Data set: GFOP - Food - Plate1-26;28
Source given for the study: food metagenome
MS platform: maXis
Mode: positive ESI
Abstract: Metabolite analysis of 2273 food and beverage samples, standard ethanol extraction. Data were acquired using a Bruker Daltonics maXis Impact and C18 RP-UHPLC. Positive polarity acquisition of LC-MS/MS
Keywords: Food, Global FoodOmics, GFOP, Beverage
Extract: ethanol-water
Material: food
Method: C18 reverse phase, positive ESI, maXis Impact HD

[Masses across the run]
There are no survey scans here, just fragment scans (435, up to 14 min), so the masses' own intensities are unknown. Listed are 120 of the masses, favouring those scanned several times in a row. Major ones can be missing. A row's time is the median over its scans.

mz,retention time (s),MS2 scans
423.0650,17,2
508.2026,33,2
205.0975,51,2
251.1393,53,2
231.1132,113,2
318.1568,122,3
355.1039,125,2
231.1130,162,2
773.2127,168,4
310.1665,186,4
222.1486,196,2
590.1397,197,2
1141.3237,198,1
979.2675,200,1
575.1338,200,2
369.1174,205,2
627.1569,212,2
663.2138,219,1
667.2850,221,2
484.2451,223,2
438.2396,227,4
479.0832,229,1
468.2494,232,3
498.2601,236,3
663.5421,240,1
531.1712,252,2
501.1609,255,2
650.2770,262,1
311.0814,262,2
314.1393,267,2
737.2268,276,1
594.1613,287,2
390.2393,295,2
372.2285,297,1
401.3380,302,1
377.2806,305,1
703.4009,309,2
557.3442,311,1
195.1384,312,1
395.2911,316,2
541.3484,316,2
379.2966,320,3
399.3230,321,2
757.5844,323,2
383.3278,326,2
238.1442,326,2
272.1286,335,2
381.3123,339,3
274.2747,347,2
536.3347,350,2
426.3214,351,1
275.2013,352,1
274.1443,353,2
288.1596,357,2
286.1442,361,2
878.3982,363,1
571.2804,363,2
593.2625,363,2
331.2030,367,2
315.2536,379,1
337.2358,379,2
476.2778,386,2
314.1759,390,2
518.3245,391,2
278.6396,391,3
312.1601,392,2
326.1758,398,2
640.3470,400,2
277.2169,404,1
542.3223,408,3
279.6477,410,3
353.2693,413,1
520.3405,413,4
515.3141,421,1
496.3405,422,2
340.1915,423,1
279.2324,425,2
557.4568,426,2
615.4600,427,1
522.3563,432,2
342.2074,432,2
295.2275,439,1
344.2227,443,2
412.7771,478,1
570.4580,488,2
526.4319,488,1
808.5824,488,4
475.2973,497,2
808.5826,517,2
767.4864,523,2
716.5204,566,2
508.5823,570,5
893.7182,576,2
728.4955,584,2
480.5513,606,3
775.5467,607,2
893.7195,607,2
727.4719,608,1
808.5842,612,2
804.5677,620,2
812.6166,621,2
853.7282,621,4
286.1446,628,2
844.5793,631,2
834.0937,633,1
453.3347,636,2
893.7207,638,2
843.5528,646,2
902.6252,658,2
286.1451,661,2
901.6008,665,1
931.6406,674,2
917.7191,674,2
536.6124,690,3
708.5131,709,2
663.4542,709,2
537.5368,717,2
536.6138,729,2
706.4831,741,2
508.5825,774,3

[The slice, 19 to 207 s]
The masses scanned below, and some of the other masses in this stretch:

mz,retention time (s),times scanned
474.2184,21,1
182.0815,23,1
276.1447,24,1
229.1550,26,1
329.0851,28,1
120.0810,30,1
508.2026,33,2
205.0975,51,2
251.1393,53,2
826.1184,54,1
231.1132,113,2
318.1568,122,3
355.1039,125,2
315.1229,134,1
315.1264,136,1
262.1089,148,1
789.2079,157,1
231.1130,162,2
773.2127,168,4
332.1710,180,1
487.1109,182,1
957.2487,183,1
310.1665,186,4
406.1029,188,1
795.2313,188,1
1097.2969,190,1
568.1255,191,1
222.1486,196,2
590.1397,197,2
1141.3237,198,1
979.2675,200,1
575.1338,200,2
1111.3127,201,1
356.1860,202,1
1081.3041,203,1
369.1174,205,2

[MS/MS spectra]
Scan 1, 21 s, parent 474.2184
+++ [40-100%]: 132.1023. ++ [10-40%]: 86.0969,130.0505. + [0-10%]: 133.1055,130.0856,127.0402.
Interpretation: Low-mass fragments fit 132.1023 C6H14NO2+, 130.0505 C5H8NO3+, 86.0969 C5H12N+.

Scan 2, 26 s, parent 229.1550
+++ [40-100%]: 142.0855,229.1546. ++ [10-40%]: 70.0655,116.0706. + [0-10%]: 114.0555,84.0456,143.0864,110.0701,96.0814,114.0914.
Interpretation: The ion is C11H21N2O3+.

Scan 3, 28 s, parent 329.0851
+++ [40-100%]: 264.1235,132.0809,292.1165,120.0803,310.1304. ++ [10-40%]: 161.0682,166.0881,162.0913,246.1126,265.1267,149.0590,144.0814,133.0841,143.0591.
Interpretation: Unknown.

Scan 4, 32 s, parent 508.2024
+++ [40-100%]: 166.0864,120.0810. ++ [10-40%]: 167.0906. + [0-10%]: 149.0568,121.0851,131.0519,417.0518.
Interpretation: Tentative composition C21H34NO13+. Another ion of the same compound would help confirm this. Estimated probability 0.55.

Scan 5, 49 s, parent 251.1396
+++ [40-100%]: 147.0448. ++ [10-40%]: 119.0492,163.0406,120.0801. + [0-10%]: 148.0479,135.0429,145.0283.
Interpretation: The ion is C13H19N2O3+. Estimated probability 0.98. Likely class: Cinnamic acids and derivatives.
Candidates for C13H18N2O3 [M+H]+, with the chance of each:
NCCCCN(O)C(=O)C=Cc1ccc(O)cc1 (6%)
1-Coumaroyl-2-hydroxyputrescine, NCCC(O)CNC(=O)C=Cc1ccc(O)cc1 (6%)
not listed (88%)

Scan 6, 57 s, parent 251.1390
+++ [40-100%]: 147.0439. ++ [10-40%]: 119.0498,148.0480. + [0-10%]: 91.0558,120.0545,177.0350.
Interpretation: The ion is C13H19N2O3+. Estimated probability 0.98.
Candidates for C13H18N2O3 [M+H]+, with the chance of each:
NCCCCN(O)C(=O)C=Cc1ccc(O)cc1 (6%)
1-Coumaroyl-2-hydroxyputrescine, NCCC(O)CNC(=O)C=Cc1ccc(O)cc1 (6%)
not listed (88%)

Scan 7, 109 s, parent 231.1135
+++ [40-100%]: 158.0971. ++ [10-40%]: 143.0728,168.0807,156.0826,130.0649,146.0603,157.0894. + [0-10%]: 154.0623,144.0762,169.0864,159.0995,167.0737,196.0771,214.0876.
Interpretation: [M+H]+, C13H14N2O2, CC1NC(C(=O)O)Cc2c1[nH]c1ccccc21, Tetrahydroharman-3-carboxylic acid [level 2]

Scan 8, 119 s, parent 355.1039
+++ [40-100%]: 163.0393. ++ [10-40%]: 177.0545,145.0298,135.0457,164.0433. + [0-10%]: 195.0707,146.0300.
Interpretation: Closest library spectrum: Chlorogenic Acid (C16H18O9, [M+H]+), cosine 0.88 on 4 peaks; too weak to name it.

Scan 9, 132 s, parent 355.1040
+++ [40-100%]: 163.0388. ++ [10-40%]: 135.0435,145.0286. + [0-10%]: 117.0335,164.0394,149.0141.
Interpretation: Neutral formula C16H18O9 ([M+H]+); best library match Chlorogenic Acid, SMILES O=C(C=Cc1ccc(O)c(O)c1)OC1CC(O)(C(=O)O)CC(O)C1O. Alternative with the same formula: Cryptochlorogenic acid (O=C(C=Cc1ccc(O)c(O)c1)OC1C(O)CC(O)(C(=O)O)CC1O).

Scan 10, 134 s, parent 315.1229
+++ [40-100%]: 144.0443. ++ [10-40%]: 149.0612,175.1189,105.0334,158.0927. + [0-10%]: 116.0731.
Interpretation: The ion is C18H19O5+. A better scan would help confirm this. Much of the strong signal is not assigned to this ion.

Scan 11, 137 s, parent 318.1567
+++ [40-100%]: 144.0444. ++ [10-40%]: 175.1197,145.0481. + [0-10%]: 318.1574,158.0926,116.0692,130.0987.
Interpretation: [M+H]+ of C15H19N5O3; best candidate, uncertain: N-(1H-indolyl-3-carbonyl)-arginine (2), N=C(N)NCCCC(NC(=O)c1c[nH]c2ccccc12)C(=O)O. Estimated probability 0.55.
Candidates for C15H19N5O3 [M+H]+, with the chance of each:
N-(1H-indolyl-3-carbonyl)-arginine (2), N=C(N)NCCCC(NC(=O)c1c[nH]c2ccccc12)C(=O)O (55%)
not listed (45%)

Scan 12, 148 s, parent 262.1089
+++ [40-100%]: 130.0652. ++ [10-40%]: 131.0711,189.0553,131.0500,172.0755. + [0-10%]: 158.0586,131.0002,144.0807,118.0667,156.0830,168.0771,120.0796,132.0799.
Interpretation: Tentative composition C14H16NO4+. Possibly formed in the source. Estimated probability 0.77.

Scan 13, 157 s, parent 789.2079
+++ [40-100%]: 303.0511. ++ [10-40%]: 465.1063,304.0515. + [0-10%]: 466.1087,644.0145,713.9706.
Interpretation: The ion is C33H41O22+. Estimated probability 0.99.

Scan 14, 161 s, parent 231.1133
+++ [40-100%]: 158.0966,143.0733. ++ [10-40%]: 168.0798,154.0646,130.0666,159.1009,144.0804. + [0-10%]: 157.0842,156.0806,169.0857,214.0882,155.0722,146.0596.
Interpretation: Neutral formula C13H14N2O2 ([M+H]+); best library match Tetrahydroharman-3-carboxylic acid, SMILES CC1NC(C(=O)O)Cc2c1[nH]c1ccccc21.

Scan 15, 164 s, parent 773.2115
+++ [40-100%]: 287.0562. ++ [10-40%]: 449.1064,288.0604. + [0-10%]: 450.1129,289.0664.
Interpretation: Kaempferol 3-sophoroside-7-glucoside, C33H40O21, [M+H]+, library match (level 2). SMILES O=c1c(OC2OC(CO)C(O)C(O)C2OC2OC(CO)C(O)C(O)C2O)c(-c2ccc(O)cc2)oc2cc(OC3OC(CO)C(O)C(O)C3O)cc(O)c12 Isomers are not excluded.

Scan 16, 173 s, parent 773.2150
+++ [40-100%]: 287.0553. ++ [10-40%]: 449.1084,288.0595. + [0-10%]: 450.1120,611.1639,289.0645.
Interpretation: The ion is C33H41O21+. Estimated probability 1.00.

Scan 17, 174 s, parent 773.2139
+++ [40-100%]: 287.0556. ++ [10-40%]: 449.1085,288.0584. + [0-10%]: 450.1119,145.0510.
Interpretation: The ion is C33H41O21+. Estimated probability 1.00.

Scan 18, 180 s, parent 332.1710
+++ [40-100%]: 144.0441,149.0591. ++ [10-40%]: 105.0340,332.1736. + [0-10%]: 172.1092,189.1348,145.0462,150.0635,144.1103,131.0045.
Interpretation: C16H22N5O3+; most likely C16H21N5O3 as [M+H]+. No structure assigned. Estimated probability 0.93.
Candidates for C16H21N5O3 [M+H]+, with the chance of each:
CN(CCCC(NC(=O)c1c[nH]c2ccccc12)C(=O)O)C(=N)N (in silico) (7%)
CN=C(N)NCCCC(NC(=O)c1c[nH]c2ccccc12)C(=O)O (in silico) (3%)
not listed (90%)

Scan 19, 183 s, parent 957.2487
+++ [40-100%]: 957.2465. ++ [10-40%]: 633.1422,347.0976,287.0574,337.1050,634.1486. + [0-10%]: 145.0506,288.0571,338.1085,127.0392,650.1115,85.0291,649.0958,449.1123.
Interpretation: C39H50NaO26+; most likely C39H50O26 as [M+Na]+. No structure assigned. Estimated probability 0.90.
Candidates for C39H50O26 [M+Na]+, with the chance of each:
O=c1c(OC2OC(CO)C(O)C(O)C2OC2OC(CO)C(O)C(O)C2O)c(-c2ccc(O)cc2)oc2cc(OC3OC(COC4OC(CO)C(O)C(O)C4O)C(O)C(O)C3O)cc(O)c12 (in silico) (4%)
O=c1c(OC2OC(CO)C(O)C(O)C2OC2OC(CO)C(O)C(O)C2O)c(-c2ccc(O)cc2)oc2cc(OC3OC(CO)C(O)C(O)C3OC3OC(CO)C(O)C(O)C3O)cc(O)c12 (3%)
O=c1c(OC2OC(COC3OC(CO)C(O)C(O)C3O)C(O)C(O)C2O)c(-c2ccc(O)cc2)oc2cc(OC3OC(CO)C(O)C(O)C3OC3OC(CO)C(O)C(O)C3O)cc(O)c12 (in silico) (3%)
not listed (90%)

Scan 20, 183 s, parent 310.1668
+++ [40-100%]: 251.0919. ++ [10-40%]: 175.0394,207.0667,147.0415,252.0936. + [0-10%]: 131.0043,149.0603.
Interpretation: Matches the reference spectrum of Sinapine. Formula C16H24NO5, ion [M]+, structure COc1cc(C=CC(=O)OCC[N+](C)(C)C)cc(OC)c1O.

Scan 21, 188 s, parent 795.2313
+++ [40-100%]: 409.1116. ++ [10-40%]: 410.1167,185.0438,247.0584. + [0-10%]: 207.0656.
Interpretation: The ion is C34H44NaO20+. Estimated probability 0.97.

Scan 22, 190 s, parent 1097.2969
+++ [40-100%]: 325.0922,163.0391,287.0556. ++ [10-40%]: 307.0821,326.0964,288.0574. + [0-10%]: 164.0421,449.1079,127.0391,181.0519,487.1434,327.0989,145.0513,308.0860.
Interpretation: Tentatively O=C(C=Cc1ccc(O)c(O)c1)OC1C(OC2C(Oc3c(-c4ccc(O)cc4)oc4cc(OC5OC(CO)C(OC6OC(CO)C(O)C(O)C6O)C(O)C5O)cc(O)c4c3=O)OC(CO)C(O)C2O)OC(CO)C(O)C1O or a related isomer (C48H56O29, [M+H]+). Estimated probability 0.52.

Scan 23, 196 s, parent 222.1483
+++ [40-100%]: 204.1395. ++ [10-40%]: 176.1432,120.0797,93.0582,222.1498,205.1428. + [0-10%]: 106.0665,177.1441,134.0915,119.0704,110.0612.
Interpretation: The ion is C13H20NO2+. Estimated probability 1.00.

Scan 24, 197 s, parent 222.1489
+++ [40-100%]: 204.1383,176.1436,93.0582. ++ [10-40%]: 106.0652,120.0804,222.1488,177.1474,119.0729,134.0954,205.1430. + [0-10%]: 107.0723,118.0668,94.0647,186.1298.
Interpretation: The ion is C13H20NO2+. Estimated probability 1.00.

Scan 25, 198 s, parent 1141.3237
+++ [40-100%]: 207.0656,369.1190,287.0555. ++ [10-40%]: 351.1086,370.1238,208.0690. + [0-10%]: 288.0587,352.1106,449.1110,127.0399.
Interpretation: Tentatively COc1cc(C=CC(=O)OC2C(OC3C(Oc4c(-c5ccc(O)cc5)oc5cc(OC6OC(CO)C(OC7OC(CO)C(O)C(O)C7O)C(O)C6O)cc(O)c5c4=O)OC(CO)C(O)C3O)OC(CO)C(O)C2O)cc(OC)c1O or a related isomer (C50H60O30, [M+H]+). Estimated probability 0.50.

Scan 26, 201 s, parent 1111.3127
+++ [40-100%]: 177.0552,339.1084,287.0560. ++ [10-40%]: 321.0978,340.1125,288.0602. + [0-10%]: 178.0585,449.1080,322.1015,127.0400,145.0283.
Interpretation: [M+H]+ of C49H58O29: COc1cc(C=CC(=O)OC2C(OC3C(Oc4c(-c5ccc(O)cc5)oc5cc(OC6OC(CO)C(OC7OC(CO)C(O)C(O)C7O)C(O)C6O)cc(O)c5c4=O)OC(CO)C(O)C3O)OC(CO)C(O)C2O)ccc1O, or an isomer much like it. Estimated probability 0.95.

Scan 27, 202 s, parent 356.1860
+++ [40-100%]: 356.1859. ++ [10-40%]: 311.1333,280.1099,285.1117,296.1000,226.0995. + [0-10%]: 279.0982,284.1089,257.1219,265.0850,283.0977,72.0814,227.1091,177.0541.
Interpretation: The ion is C21H26NO4+. A better scan would help confirm this.

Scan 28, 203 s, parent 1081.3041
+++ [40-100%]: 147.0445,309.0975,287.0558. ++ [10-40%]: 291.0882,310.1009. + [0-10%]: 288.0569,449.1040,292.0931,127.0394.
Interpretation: Tentatively O=C(C=Cc1ccc(O)cc1)OCC1OC(OC2C(OC3C(Oc4c(-c5ccc(O)cc5)oc5cc(OC6OC(CO)C(O)C(O)C6O)cc(O)c5c4=O)OC(CO)C(O)C3O)OC(CO)C(O)C2O)C(O)C(O)C1O or a related isomer (C48H56O28, [M+H]+). Estimated probability 0.52.
Candidates for C48H56O28 [M+H]+, with the chance of each:
O=C(C=Cc1ccc(O)cc1)OCC1OC(OC2C(OC3C(Oc4c(-c5ccc(O)cc5)oc5cc(OC6OC(CO)C(O)C(O)C6O)cc(O)c5c4=O)OC(CO)C(O)C3O)OC(CO)C(O)C2O)C(O)C(O)C1O (14%)
O=C(C=Cc1ccc(O)cc1)OC1C(Oc2cc(O)c3c(=O)c(OC4OC(CO)C(O)C(O)C4OC4OC(CO)C(O)C(O)C4O)c(-c4ccc(O)cc4)oc3c2)OC(CO)C(O)C1OC1OC(CO)C(O)C(O)C1O (in silico) (3%)
not listed (83%)

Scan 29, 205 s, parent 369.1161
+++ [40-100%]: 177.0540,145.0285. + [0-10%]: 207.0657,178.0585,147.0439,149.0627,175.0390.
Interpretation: Unassigned.

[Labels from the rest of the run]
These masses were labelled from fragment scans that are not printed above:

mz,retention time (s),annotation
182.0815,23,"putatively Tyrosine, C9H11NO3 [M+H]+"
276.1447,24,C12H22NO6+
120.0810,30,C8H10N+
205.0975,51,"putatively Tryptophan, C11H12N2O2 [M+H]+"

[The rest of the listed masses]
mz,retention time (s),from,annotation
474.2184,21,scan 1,no label
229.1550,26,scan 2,probably C11H21N2O3+
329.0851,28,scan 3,no label
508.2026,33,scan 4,tentatively C21H34NO13+
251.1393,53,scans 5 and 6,C13H19N2O3+
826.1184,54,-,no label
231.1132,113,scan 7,"putatively Tetrahydroharman-3-carboxylic acid, C13H14N2O2 [M+H]+"
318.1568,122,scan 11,"tentatively N-(1H-indolyl-3-carbonyl)-arginine (2), C15H19N5O3 [M+H]+"
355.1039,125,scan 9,"putatively Chlorogenic Acid or an isomer, C16H18O9 [M+H]+"
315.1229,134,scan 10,probably C18H19O5+ (the spectrum may be mixed)
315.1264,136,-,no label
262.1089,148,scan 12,tentatively C14H16NO4+
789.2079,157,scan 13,C33H41O22+
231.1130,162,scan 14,"putatively Tetrahydroharman-3-carboxylic acid, C13H14N2O2 [M+H]+"
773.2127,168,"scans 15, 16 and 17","putatively Kaempferol 3-sophoroside-7-glucoside or an isomer, C33H40O21 [M+H]+"
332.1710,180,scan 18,probably C16H21N5O3 [M+H]+
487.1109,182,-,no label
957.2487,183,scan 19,probably C39H50O26 [M+Na]+
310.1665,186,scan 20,"putatively Sinapine, C16H24NO5 [M]+"
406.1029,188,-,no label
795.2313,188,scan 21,C34H44NaO20+
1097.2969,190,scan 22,"tentatively O=C(C=Cc1ccc(O)c(O)c1)OC1C(OC2C(Oc3c(-c4ccc(O)cc4)oc4cc(OC5OC(CO)C(OC6OC(CO)C(O)C(O)C6O)C(O)C5O)cc(O)c4c3=O)OC(CO)C(O)C2O)OC(CO)C(O)C1O or an isomer, C48H56O29 [M+H]+"
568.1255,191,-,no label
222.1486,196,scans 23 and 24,C13H20NO2+
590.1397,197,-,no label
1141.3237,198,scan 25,"tentatively COc1cc(C=CC(=O)OC2C(OC3C(Oc4c(-c5ccc(O)cc5)oc5cc(OC6OC(CO)C(OC7OC(CO)C(O)C(O)C7O)C(O)C6O)cc(O)c5c4=O)OC(CO)C(O)C3O)OC(CO)C(O)C2O)cc(OC)c1O or an isomer, C50H60O30 [M+H]+"
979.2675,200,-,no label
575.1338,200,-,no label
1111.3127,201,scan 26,"COc1cc(C=CC(=O)OC2C(OC3C(Oc4c(-c5ccc(O)cc5)oc5cc(OC6OC(CO)C(OC7OC(CO)C(O)C(O)C7O)C(O)C6O)cc(O)c5c4=O)OC(CO)C(O)C3O)OC(CO)C(O)C2O)ccc1O or an isomer, C49H58O29 [M+H]+"
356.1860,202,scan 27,probably C21H26NO4+
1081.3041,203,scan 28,"tentatively O=C(C=Cc1ccc(O)cc1)OCC1OC(OC2C(OC3C(Oc4c(-c5ccc(O)cc5)oc5cc(OC6OC(CO)C(O)C(O)C6O)cc(O)c5c4=O)OC(CO)C(O)C3O)OC(CO)C(O)C2O)C(O)C(O)C1O or an isomer, C48H56O28 [M+H]+"
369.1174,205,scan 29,no label